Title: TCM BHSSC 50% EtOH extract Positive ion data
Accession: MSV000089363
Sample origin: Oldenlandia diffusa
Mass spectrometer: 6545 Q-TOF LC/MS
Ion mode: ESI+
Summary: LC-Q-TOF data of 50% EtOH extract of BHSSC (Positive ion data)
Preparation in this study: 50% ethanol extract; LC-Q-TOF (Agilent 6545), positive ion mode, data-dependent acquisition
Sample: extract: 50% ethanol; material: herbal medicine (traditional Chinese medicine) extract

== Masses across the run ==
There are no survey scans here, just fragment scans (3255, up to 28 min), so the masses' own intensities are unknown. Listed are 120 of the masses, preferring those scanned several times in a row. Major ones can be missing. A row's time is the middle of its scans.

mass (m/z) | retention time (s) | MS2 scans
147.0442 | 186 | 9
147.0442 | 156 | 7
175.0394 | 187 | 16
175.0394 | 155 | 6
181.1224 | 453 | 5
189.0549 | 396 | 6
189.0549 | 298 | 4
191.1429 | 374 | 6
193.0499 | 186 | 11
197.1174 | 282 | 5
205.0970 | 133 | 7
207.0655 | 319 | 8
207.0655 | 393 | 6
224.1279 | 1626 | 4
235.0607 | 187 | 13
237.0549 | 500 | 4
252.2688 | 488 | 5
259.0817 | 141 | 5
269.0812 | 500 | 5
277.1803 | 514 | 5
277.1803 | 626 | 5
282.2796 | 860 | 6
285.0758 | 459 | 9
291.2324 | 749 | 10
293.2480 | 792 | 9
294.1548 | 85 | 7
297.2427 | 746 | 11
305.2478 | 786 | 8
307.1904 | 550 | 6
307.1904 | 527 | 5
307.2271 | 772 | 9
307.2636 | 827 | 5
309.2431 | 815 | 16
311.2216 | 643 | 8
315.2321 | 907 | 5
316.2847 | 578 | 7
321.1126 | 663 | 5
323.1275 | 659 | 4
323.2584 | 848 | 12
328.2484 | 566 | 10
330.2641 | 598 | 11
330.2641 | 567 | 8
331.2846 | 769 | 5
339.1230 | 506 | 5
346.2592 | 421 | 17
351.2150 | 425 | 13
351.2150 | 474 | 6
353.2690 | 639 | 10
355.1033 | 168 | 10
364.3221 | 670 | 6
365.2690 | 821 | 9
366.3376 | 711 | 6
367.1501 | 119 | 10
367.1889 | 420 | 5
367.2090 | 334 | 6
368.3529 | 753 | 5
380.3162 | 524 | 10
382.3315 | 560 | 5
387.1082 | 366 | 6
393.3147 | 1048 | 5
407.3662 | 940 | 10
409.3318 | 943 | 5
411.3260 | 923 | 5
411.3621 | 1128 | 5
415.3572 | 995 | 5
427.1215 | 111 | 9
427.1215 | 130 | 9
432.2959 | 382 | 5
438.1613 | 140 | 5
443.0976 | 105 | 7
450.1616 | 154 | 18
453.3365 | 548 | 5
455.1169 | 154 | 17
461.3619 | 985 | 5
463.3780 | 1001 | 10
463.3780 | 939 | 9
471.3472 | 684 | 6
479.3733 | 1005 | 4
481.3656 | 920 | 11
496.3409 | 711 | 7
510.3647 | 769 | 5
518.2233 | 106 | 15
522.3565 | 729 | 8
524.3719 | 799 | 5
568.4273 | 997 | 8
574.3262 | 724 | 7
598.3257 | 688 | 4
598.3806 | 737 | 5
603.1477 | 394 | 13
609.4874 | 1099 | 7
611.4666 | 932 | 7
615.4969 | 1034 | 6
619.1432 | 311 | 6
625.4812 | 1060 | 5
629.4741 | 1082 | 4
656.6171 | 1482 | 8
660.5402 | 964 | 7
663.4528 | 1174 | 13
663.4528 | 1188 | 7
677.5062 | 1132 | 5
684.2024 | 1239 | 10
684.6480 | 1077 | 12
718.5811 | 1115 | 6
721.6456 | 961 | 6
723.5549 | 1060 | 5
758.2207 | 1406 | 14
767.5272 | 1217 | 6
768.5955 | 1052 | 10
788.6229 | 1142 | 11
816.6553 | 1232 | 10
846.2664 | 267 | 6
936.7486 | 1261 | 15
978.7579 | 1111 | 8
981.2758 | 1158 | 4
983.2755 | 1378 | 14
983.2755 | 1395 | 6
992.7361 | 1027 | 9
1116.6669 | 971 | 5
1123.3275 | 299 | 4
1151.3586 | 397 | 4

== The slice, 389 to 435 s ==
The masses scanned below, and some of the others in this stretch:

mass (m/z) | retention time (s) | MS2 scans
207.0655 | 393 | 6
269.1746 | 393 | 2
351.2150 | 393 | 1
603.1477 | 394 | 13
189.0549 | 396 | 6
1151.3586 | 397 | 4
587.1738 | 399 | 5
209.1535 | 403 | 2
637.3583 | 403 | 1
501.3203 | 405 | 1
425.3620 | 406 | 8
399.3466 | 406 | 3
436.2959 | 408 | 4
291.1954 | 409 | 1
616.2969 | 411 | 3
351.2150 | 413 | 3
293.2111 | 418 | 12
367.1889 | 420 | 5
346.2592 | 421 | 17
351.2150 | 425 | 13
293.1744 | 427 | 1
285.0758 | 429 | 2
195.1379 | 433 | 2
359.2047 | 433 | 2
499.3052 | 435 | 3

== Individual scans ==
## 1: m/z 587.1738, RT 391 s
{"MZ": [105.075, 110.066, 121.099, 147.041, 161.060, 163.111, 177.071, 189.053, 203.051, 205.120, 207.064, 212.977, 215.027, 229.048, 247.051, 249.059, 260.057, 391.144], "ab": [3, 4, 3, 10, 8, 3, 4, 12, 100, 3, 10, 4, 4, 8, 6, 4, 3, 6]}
Likely formula C27H32O13 ([M+Na]+, ion C27H32NaO13+). (p = 0.93).
Peaks:
- 147.041: C7H8NaO2+
- 189.053: C11H9O3+
- 203.051: C6H12NaO6+
- 207.064: C11H11O4+
- 229.048: C13H9O4+
- 249.059: C9H13O8+
Chance of each structure for C27H32O13 [M+Na]+:
- COC(=O)C1=COC(OC2OC(CO)C(O)C(O)C2O)C2C(CO)=CC(OC(=O)C=Cc3ccc(OC)cc3)C12: 10%
- not listed: 90%

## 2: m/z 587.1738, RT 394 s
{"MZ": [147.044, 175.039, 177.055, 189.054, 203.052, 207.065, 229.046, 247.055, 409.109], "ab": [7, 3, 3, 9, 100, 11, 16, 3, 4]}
Likely formula C27H32O13 ([M+Na]+, ion C27H32NaO13+). (p = 0.99).
Peaks:
- 147.044: C9H7O2+
- 189.054: C11H9O3+
- 203.052: C6H12NaO6+
- 207.065: C11H11O4+
- 229.046: C11H10NaO4+
Chance of each structure for C27H32O13 [M+Na]+:
- COC(=O)C1=COC(OC2OC(CO)C(O)C(O)C2O)C2C(CO)=CC(OC(=O)C=Cc3ccc(OC)cc3)C12: 11%
- not listed: 89%

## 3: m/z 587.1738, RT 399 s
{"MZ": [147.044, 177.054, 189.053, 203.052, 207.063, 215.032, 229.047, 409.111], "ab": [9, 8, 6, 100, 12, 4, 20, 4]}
Likely formula C27H32O13 ([M+Na]+, ion C27H32NaO13+). (p = 0.97).
Peaks:
- 147.044: C9H7O2+
- 177.054: C10H9O3+
- 189.053: C11H9O3+
- 203.052: C6H12NaO6+
- 207.063: C9H12NaO4+
- 229.047: C11H10NaO4+
Chance of each structure for C27H32O13 [M+Na]+:
- COC(=O)C1=COC(OC2OC(CO)C(O)C(O)C2O)C2C(CO)=CC(OC(=O)C=Cc3ccc(OC)cc3)C12: 10%
- not listed: 90%

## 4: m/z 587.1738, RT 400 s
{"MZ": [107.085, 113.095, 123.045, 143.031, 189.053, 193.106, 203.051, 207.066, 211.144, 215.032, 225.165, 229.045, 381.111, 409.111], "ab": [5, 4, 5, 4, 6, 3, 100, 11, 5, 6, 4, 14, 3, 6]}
Likely formula C27H32O13 ([M+Na]+, ion C27H32NaO13+). (p = 0.94).
Peaks:
- 107.085: C8H11+
- 123.045: C7H7O2+
- 143.031: C4H8NaO4+
- 189.053: C11H9O3+
- 203.051: C6H12NaO6+
- 207.066: C11H11O4+
- 215.032: C12H7O4+
- 229.045: C11H10NaO4+
Chance of each structure for C27H32O13 [M+Na]+:
- COC(=O)C1=COC(OC2OC(CO)C(O)C(O)C2O)C2C(CO)=CC(OC(=O)C=Cc3ccc(OC)cc3)C12: 10%
- not listed: 90%

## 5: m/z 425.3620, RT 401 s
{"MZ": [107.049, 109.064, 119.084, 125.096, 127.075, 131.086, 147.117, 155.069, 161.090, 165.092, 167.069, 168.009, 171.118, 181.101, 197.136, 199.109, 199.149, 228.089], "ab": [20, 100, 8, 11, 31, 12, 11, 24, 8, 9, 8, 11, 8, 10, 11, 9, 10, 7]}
Tentatively DINCH, CC(C)CCCCCCOC(=O)C1CCCCC1C(=O)OCCCCCCC(C)C (C26H48O4, [M+H]+). (p = 0.57).
Peaks:
- 107.049: C7H7O+
- 109.064: C7H9O+
- 125.096: C8H13O+
- 127.075: C7H11O2+
- 131.086: C10H11+
- 155.069: C8H11O3+
- 167.069: C9H11O3+
Chance of each structure for C26H48O4 [M+H]+:
- DINCH, CC(C)CCCCCCOC(=O)C1CCCCC1C(=O)OCCCCCCC(C)C: 57%
- dinonyl cyclohexane-1,2-dicarboxylate, CCCCCCCCCOC(=O)C1CCCCC1C(=O)OCCCCCCCCC: 4%
- not listed: 39%

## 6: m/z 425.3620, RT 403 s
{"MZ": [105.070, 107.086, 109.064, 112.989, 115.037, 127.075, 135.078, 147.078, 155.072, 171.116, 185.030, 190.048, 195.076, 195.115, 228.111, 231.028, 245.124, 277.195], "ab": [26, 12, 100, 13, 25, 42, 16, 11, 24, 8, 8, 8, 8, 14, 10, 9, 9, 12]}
Tentatively DINCH, CC(C)CCCCCCOC(=O)C1CCCCC1C(=O)OCCCCCCC(C)C (C26H48O4, [M+H]+). (p = 0.57).
Peaks:
- 105.070: C8H9+
- 109.064: C7H9O+
- 127.075: C7H11O2+
- 171.116: C13H15+
Chance of each structure for C26H48O4 [M+H]+:
- DINCH, CC(C)CCCCCCOC(=O)C1CCCCC1C(=O)OCCCCCCC(C)C: 57%
- dinonyl cyclohexane-1,2-dicarboxylate, CCCCCCCCCOC(=O)C1CCCCC1C(=O)OCCCCCCCCC: 10%
- not listed: 33%

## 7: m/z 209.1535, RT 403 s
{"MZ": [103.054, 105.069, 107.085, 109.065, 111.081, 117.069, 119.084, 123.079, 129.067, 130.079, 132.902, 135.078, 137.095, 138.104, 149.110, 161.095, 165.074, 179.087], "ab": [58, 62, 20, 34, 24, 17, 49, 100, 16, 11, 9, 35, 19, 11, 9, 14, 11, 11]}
The ion is C13H21O2+. (p = 0.92).
Peaks:
- 103.054: C8H7+
- 105.069: C8H9+
- 107.085: C8H11+
- 109.065: C7H9O+
- 111.081: C7H11O+ (loss of C6H10O)
- 119.084: C9H11+ (loss of C4H10O2)
- 161.095: C11H13O+

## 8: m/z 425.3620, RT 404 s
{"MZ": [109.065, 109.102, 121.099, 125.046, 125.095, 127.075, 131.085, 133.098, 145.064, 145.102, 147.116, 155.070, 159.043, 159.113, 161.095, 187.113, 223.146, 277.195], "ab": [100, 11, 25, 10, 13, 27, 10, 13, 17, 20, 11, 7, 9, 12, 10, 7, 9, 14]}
Likely formula C26H48O4 ([M+H]+, ion C26H49O4+). (p = 0.82).
Peaks:
- 109.065: C7H9O+
- 125.095: C8H13O+
- 127.075: C7H11O2+
- 131.085: C10H11+
- 145.064: C10H9O+
- 147.116: C11H15+
- 155.070: C8H11O3+
- 161.095: C11H13O+
Chance of each structure for C26H48O4 [M+H]+:
- DINCH, CC(C)CCCCCCOC(=O)C1CCCCC1C(=O)OCCCCCCC(C)C: 25%
- dinonyl cyclohexane-1,2-dicarboxylate, CCCCCCCCCOC(=O)C1CCCCC1C(=O)OCCCCCCCCC: 8%
- not listed: 67%

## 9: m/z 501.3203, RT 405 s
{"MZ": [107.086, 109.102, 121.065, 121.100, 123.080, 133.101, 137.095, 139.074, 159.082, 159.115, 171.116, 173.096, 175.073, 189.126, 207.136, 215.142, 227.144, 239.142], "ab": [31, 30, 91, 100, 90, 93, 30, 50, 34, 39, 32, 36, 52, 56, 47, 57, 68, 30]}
The ion is C30H45O6+. (p = 0.99).
Peaks:
- 107.086: C8H11+
- 121.065: C8H9O+
- 123.080: C8H11O+
- 137.095: C9H13O+
- 139.074: C8H11O2+
- 171.116: C13H15+
- 173.096: C12H13O+
- 189.126: C13H17O+
- 207.136: C13H19O2+
- 215.142: C15H19O+
- 239.142: C17H19O+

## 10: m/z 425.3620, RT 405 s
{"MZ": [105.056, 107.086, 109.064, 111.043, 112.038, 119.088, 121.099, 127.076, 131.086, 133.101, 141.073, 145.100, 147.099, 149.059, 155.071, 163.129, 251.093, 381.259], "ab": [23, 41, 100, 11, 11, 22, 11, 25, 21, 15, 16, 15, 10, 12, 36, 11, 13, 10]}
Ion formula probably C26H49O4+. (p = 0.87).
Peaks:
- 107.086: C8H11+
- 109.064: C7H9O+
- 111.043: C6H7O2+
- 127.076: C7H11O2+
- 131.086: C10H11+
- 149.059: C9H9O2+
Chance of each structure for C26H48O4 [M+H]+:
- DINCH, CC(C)CCCCCCOC(=O)C1CCCCC1C(=O)OCCCCCCC(C)C: 25%
- dinonyl cyclohexane-1,2-dicarboxylate, CCCCCCCCCOC(=O)C1CCCCC1C(=O)OCCCCCCCCC: 12%
- not listed: 63%

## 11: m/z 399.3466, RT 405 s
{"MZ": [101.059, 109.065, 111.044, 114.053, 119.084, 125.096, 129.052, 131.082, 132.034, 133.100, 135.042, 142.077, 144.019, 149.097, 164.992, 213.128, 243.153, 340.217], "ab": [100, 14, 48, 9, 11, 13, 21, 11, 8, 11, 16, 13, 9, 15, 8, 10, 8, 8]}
Likely formula C24H46O4 ([M+H]+, ion C24H47O4+). (p = 0.80).
Peaks:
- 101.059: C5H9O2+
- 109.065: C7H9O+
- 111.044: C6H7O2+
- 125.096: C8H13O+
Chance of each structure for C24H46O4 [M+H]+:
- bis(7-methyloctyl) hexanedioate, CC(C)CCCCCCOC(=O)CCCCC(=O)OCCCCCCC(C)C: 14%
- 6-octadecoxy-6-oxohexanoic acid, CCCCCCCCCCCCCCCCCCOC(=O)CCCCC(=O)O: 10%
- dinonyl hexanedioate, CCCCCCCCCOC(=O)CCCCC(=O)OCCCCCCCCC: 8%
- 6-O-decyl 1-O-octyl hexanedioate, CCCCCCCCCCOC(=O)CCCCC(=O)OCCCCCCCC: 4%
- not listed: 64%

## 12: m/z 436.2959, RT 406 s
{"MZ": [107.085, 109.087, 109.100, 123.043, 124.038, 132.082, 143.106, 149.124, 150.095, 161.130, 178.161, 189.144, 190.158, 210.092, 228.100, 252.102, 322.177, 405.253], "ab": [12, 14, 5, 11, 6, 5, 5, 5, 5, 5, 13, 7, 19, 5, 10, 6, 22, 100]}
Ion formula probably C27H38N3O2+. (p = 0.51).
Peaks:
- 107.085: C8H11+
- 123.043: C7H7O2+
- 124.038: C6H6NO2+
- 143.106: C8H15O2+
- 190.158: C13H20N+
- 210.092: C14H12NO+
- 228.100: C14H14NO2+
- 252.102: C16H14NO2+
- 405.253: C26H33N2O2+ (loss of CH5N)
Chance of each structure for C27H37N3O2 [M+H]+:
- CNCCN1CCC(c2ccc3[nH]c(-c4ccc(OC)c(OC)c4)c(C(C)C)c3c2)CC1: 14%
- not listed: 86%

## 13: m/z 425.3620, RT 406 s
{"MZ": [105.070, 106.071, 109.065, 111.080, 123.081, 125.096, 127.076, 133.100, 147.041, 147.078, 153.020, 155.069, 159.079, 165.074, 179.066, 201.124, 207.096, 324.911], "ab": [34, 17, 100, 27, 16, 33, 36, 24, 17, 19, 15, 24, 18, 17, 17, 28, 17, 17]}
Tentatively DINCH, CC(C)CCCCCCOC(=O)C1CCCCC1C(=O)OCCCCCCC(C)C (C26H48O4, [M+H]+). (p = 0.57).
Peaks:
- 105.070: C8H9+
- 109.065: C7H9O+
- 111.080: C7H11O+
- 123.081: C8H11O+
- 125.096: C8H13O+
- 127.076: C7H11O2+
- 159.079: C11H11O+
Chance of each structure for C26H48O4 [M+H]+:
- DINCH, CC(C)CCCCCCOC(=O)C1CCCCC1C(=O)OCCCCCCC(C)C: 57%
- dinonyl cyclohexane-1,2-dicarboxylate, CCCCCCCCCOC(=O)C1CCCCC1C(=O)OCCCCCCCCC: 6%
- not listed: 37%

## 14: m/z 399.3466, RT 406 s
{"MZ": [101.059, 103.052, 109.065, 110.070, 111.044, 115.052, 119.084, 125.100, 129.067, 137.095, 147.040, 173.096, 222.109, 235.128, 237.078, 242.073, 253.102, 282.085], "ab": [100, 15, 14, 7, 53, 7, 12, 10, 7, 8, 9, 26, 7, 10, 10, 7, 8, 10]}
Likely formula C24H46O4 ([M+H]+, ion C24H47O4+). (p = 0.76).
Peaks:
- 101.059: C5H9O2+
- 109.065: C7H9O+
- 111.044: C6H7O2+
- 119.084: C9H11+
Chance of each structure for C24H46O4 [M+H]+:
- bis(7-methyloctyl) hexanedioate, CC(C)CCCCCCOC(=O)CCCCC(=O)OCCCCCCC(C)C: 15%
- 6-octadecoxy-6-oxohexanoic acid, CCCCCCCCCCCCCCCCCCOC(=O)CCCCC(=O)O: 7%
- dinonyl hexanedioate, CCCCCCCCCOC(=O)CCCCC(=O)OCCCCCCCCC: 5%
- 6-O-decyl 1-O-octyl hexanedioate, CCCCCCCCCCOC(=O)CCCCC(=O)OCCCCCCCC: 3%
- not listed: 70%

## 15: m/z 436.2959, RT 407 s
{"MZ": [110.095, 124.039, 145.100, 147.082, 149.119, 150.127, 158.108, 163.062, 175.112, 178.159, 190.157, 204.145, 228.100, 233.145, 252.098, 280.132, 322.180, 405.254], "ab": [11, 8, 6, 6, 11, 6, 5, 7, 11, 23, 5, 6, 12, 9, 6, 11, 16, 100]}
Ion formula probably C27H38N3O2+. (p = 0.59).
Peaks:
- 110.095: C7H12N+
- 124.039: C6H6NO2+
- 145.100: C11H13+
- 149.119: C10H15N+•
- 150.127: C10H16N+
- 175.112: C12H15O+
- 178.159: C12H20N+
- 228.100: C14H14NO2+
- 280.132: C18H18NO2+
- 322.180: C21H24NO2+
- 405.254: C26H33N2O2+ (loss of CH5N)
Chance of each structure for C27H37N3O2 [M+H]+:
- CNCCN1CCC(c2ccc3[nH]c(-c4ccc(OC)c(OC)c4)c(C(C)C)c3c2)CC1: 18%
- not listed: 82%

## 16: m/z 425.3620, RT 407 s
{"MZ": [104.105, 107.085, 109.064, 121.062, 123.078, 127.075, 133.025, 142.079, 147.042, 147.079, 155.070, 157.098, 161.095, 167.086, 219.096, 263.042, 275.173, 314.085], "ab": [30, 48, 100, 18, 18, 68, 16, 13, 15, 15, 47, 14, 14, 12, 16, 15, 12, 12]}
Tentatively DINCH, CC(C)CCCCCCOC(=O)C1CCCCC1C(=O)OCCCCCCC(C)C (C26H48O4, [M+H]+). (p = 0.57).
Peaks:
- 107.085: C8H11+
- 109.064: C7H9O+
- 127.075: C7H11O2+
- 147.079: C10H11O+
- 155.070: C8H11O3+
- 161.095: C11H13O+
Chance of each structure for C26H48O4 [M+H]+:
- DINCH, CC(C)CCCCCCOC(=O)C1CCCCC1C(=O)OCCCCCCC(C)C: 57%
- dinonyl cyclohexane-1,2-dicarboxylate, CCCCCCCCCOC(=O)C1CCCCC1C(=O)OCCCCCCCCC: 4%
- not listed: 39%

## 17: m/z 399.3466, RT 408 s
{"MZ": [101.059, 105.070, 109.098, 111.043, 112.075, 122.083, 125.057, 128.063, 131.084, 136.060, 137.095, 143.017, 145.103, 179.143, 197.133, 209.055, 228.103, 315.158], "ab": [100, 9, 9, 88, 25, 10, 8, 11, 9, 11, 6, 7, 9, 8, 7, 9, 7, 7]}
Likely formula C24H46O4 ([M+H]+, ion C24H47O4+). (p = 0.79).
Peaks:
- 101.059: C5H9O2+
- 105.070: C8H9+
- 111.043: C6H7O2+
- 179.143: C12H19O+
Chance of each structure for C24H46O4 [M+H]+:
- bis(7-methyloctyl) hexanedioate, CC(C)CCCCCCOC(=O)CCCCC(=O)OCCCCCCC(C)C: 15%
- 6-octadecoxy-6-oxohexanoic acid, CCCCCCCCCCCCCCCCCCOC(=O)CCCCC(=O)O: 6%
- dinonyl hexanedioate, CCCCCCCCCOC(=O)CCCCC(=O)OCCCCCCCCC: 5%
- 6-(16-methylheptadecoxy)-6-oxohexanoic acid, CC(C)CCCCCCCCCCCCCCCOC(=O)CCCCC(=O)O: 3%
- 6-O-decyl 1-O-octyl hexanedioate, CCCCCCCCCCOC(=O)CCCCC(=O)OCCCCCCCC: 3%
- not listed: 68%

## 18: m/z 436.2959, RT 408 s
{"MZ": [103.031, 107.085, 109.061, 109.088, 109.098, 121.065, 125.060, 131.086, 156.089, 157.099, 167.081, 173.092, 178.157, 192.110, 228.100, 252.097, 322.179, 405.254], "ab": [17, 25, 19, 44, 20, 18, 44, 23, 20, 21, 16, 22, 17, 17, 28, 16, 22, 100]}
Losses from the precursor: CH5N to 405.254. By mass alone: 131.086 C10H11+, 125.060 C7H9O2+, 121.065 C8H9O+, 107.085 C8H11+. Formula: undetermined. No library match.

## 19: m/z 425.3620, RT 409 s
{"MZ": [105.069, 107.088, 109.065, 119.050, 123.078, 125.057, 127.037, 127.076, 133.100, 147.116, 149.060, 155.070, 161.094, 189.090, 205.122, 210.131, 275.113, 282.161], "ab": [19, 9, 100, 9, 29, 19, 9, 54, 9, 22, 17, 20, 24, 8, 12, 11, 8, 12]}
Tentatively DINCH, CC(C)CCCCCCOC(=O)C1CCCCC1C(=O)OCCCCCCC(C)C (C26H48O4, [M+H]+). (p = 0.57).
Peaks:
- 105.069: C8H9+
- 109.065: C7H9O+
- 127.076: C7H11O2+
- 147.116: C11H15+
- 149.060: C9H9O2+
- 155.070: C8H11O3+
- 205.122: C13H17O2+
Chance of each structure for C26H48O4 [M+H]+:
- DINCH, CC(C)CCCCCCOC(=O)C1CCCCC1C(=O)OCCCCCCC(C)C: 57%
- dinonyl cyclohexane-1,2-dicarboxylate, CCCCCCCCCOC(=O)C1CCCCC1C(=O)OCCCCCCCCC: 4%
- not listed: 39%

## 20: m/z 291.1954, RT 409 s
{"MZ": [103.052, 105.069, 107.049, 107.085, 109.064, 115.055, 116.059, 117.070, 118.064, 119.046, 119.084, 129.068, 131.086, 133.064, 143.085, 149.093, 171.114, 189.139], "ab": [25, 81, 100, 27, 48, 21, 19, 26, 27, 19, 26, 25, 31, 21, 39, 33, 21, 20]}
The ion is C18H27O3+. (p = 0.96).
Peaks:
- 105.069: C8H9+
- 107.049: C7H7O+
- 107.085: C8H11+
- 109.064: C7H9O+
- 117.070: C9H9+
- 131.086: C10H11+
- 133.064: C9H9O+
- 143.085: C11H11+

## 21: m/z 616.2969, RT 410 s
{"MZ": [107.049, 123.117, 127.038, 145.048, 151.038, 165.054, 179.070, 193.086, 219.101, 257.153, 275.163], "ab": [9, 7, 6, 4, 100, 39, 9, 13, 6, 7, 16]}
Tentative formulas, best first: C29H46NO13+, score 0.65. If right, neutral C29H42O13, [M+NH4]+. Under C29H46NO13+: assigned product ions: 275.163 C17H23O3+, 257.153 C17H21O2+, 219.101 C13H15O3+, 193.086 C11H13O3+, 179.070 C10H11O3+, 165.054 C9H9O3+, 151.038 C8H7O3+, 127.038 C6H7O3+, 123.117 C9H15+, 107.049 C7H7O+. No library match.

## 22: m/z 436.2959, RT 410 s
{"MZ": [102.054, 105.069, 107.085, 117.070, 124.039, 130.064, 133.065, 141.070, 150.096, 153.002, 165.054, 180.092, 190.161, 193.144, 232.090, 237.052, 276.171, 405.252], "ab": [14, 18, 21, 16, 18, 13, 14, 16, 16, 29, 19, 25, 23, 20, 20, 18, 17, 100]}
Losses from the precursor: CH5N to 405.252. By mass alone: 141.070 C11H9+, 130.064 C9H8N+, 117.070 C9H9+, 107.085 C8H11+, 102.054 C4H8NO2+. Formula: undetermined. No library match.

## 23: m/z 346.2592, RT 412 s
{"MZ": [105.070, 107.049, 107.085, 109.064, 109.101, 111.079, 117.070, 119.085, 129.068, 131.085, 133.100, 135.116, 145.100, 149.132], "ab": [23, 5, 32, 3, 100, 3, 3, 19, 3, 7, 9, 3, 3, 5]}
Likely formula C18H32O5 ([M+NH4]+, ion C18H36NO5+). (p = 0.96).
Peaks:
- 105.070: C8H9+
- 107.049: C7H7O+
- 107.085: C8H11+
- 109.101: C8H13+
- 119.085: C9H11+
- 131.085: C10H11+
- 149.132: C11H17+

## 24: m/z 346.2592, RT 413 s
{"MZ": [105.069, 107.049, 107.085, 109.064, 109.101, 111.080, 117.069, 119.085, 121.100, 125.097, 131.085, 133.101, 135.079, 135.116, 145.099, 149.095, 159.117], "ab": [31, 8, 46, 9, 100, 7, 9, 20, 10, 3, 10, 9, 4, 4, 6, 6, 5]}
Likely formula C18H32O5 ([M+NH4]+, ion C18H36NO5+). (p = 0.97).
Peaks:
- 105.069: C8H9+
- 107.049: C7H7O+
- 107.085: C8H11+
- 109.064: C7H9O+
- 109.101: C8H13+
- 111.080: C7H11O+
- 117.069: C9H9+
- 119.085: C9H11+
- 131.085: C10H11+
- 149.095: C10H13O+
- 159.117: C12H15+

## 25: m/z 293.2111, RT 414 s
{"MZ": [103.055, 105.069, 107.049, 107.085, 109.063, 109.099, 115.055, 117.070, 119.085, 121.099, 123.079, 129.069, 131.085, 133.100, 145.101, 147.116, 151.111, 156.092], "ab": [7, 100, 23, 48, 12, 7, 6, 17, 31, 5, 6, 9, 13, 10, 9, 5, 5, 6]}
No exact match. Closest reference: 19 norandrosterone, CC12CCC3C4CCC(O)CC4CCC3C1CCC2=O ([M+H]+ 277.2162), shifted by +15.9949 (+O). Ion C18H29O3+, neutral C18H28O3. The scaffold is a hypothesis.
Peaks:
- 105.069: C8H9+
- 107.049: C7H7O+
- 107.085: C8H11+
- 117.070: C9H9+
- 119.085: C9H11+
- 129.069: C10H9+
- 131.085: C10H11+
- 145.101: C11H13+
- 147.116: C11H15+

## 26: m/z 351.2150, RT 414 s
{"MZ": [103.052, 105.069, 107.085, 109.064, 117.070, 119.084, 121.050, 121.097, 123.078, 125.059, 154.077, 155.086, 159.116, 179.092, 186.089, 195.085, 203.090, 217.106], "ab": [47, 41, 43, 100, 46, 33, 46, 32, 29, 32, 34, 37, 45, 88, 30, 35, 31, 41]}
Likely formula C18H32O5 ([M+Na]+, ion C18H32NaO5+). Another ion of the same compound would help confirm this. (p = 0.91).
Peaks:
- 105.069: C8H9+
- 107.085: C8H11+
- 109.064: C7H9O+
- 117.070: C9H9+
- 121.050: C4H9O4+
- 123.078: C6H12NaO+
- 125.059: C7H9O2+
- 154.077: C12H10+•
- 155.086: C12H11+
- 159.116: C12H15+
- 179.092: C7H15O5+
- 203.090: C9H15O5+
- 217.106: C10H17O5+

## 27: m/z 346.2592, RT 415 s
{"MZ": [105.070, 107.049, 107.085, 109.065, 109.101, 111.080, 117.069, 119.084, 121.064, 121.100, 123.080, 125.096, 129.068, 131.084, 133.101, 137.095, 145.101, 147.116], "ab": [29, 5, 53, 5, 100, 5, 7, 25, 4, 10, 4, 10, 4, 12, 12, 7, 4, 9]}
Likely formula C18H32O5 ([M+NH4]+, ion C18H36NO5+). (p = 0.98).
Peaks:
- 105.070: C8H9+
- 107.049: C7H7O+
- 107.085: C8H11+
- 109.065: C7H9O+
- 109.101: C8H13+
- 111.080: C7H11O+
- 117.069: C9H9+
- 119.084: C9H11+
- 125.096: C8H13O+
- 137.095: C9H13O+
- 145.101: C11H13+
- 147.116: C11H15+

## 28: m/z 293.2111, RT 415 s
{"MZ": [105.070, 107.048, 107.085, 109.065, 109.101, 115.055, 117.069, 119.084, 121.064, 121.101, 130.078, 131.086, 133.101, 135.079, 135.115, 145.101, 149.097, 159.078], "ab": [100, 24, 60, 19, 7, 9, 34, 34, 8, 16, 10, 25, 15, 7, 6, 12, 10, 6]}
Likely formula C18H28O3 ([M+H]+, ion C18H29O3+). (p = 0.83).
Peaks:
- 105.070: C8H9+
- 107.048: C7H7O+
- 107.085: C8H11+
- 109.065: C7H9O+
- 109.101: C8H13+
- 115.055: C9H7+
- 117.069: C9H9+
- 119.084: C9H11+
- 121.064: C8H9O+
- 130.078: C10H10+•
- 131.086: C10H11+
- 135.115: C10H15+
- 145.101: C11H13+

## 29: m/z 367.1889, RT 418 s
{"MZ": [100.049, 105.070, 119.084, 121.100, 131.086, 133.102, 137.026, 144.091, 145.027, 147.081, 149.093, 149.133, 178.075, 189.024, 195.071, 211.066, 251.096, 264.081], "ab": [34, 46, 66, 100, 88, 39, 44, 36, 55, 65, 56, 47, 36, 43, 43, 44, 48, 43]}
Elutes with scan 23, and the two masses fit one molecule, C18H32O5, as [M+NH4]+ there and [M+K]+ here. So this ion is probably C18H32KO5+.

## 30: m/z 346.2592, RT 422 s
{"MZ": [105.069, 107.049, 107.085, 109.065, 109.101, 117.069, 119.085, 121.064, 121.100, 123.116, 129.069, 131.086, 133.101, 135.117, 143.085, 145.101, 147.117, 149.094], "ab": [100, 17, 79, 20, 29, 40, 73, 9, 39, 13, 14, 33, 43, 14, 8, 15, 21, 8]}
Likely formula C18H32O5 ([M+NH4]+, ion C18H36NO5+). (p = 0.98).
Peaks:
- 105.069: C8H9+
- 107.049: C7H7O+
- 107.085: C8H11+
- 109.065: C7H9O+
- 109.101: C8H13+
- 117.069: C9H9+
- 119.085: C9H11+
- 121.064: C8H9O+
- 123.116: C9H15+
- 129.069: C10H9+
- 131.086: C10H11+
- 135.117: C10H15+
- 143.085: C11H11+
- 145.101: C11H13+
- 147.117: C11H15+

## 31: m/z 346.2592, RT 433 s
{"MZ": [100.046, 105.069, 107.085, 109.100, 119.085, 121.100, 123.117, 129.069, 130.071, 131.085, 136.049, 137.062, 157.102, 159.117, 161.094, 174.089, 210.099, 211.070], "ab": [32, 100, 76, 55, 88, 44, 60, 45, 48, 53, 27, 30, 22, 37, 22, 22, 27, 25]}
Ion formula probably C18H36NO5+. (p = 0.79).
Peaks:
- 105.069: C8H9+
- 107.085: C8H11+
- 109.100: C8H13+
- 119.085: C9H11+
- 123.117: C9H15+
- 129.069: C10H9+
- 131.085: C10H11+
- 157.102: C12H13+
- 159.117: C12H15+

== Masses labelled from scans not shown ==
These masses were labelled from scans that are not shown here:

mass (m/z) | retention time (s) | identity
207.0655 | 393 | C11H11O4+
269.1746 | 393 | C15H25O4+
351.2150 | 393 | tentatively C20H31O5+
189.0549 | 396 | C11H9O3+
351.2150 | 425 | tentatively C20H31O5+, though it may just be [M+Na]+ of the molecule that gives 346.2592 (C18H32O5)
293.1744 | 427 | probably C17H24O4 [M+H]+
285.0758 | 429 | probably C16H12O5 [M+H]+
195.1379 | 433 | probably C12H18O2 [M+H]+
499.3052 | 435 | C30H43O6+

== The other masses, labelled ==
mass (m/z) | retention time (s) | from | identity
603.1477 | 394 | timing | probably [M+K]+ of the molecule that gives 587.1738 (C27H32O13)
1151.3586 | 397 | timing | probably [2M+Na]+ of the molecule that gives 587.1738 (C27H32O13)
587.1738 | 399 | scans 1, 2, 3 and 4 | probably C27H32O13 [M+Na]+
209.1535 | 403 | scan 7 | C13H21O2+
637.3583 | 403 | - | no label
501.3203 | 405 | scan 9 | C30H45O6+
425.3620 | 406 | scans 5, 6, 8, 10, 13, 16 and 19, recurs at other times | tentatively DINCH, C26H48O4 [M+H]+, usually a lab contaminant (perhaps background, or a peak's tail)
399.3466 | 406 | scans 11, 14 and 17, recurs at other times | probably C24H46O4 [M+H]+ (perhaps background, or a peak's tail)
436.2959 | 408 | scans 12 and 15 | tentatively C27H38N3O2+
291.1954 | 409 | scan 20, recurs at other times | C18H27O3+ (perhaps background, or a peak's tail)
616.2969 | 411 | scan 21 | no label
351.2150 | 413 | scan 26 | probably C18H32O5 [M+Na]+
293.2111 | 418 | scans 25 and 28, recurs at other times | probably C18H28O3 [M+H]+ (perhaps background, or a peak's tail)
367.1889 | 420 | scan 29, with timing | probably [M+K]+ of the molecule that gives 346.2592 (C18H32O5)
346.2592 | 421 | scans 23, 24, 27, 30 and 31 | probably C18H32O5 [M+NH4]+
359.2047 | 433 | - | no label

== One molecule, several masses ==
- At 399 s, 3 masses probably come from one molecule, C27H32O13: 587.1738 [M+Na]+, 603.1477 [M+K]+ and 1151.3586 [2M+Na]+.
- At 421 s, 2 masses probably come from one molecule, C18H32O5: 346.2592 [M+NH4]+ and 367.1889 [M+K]+.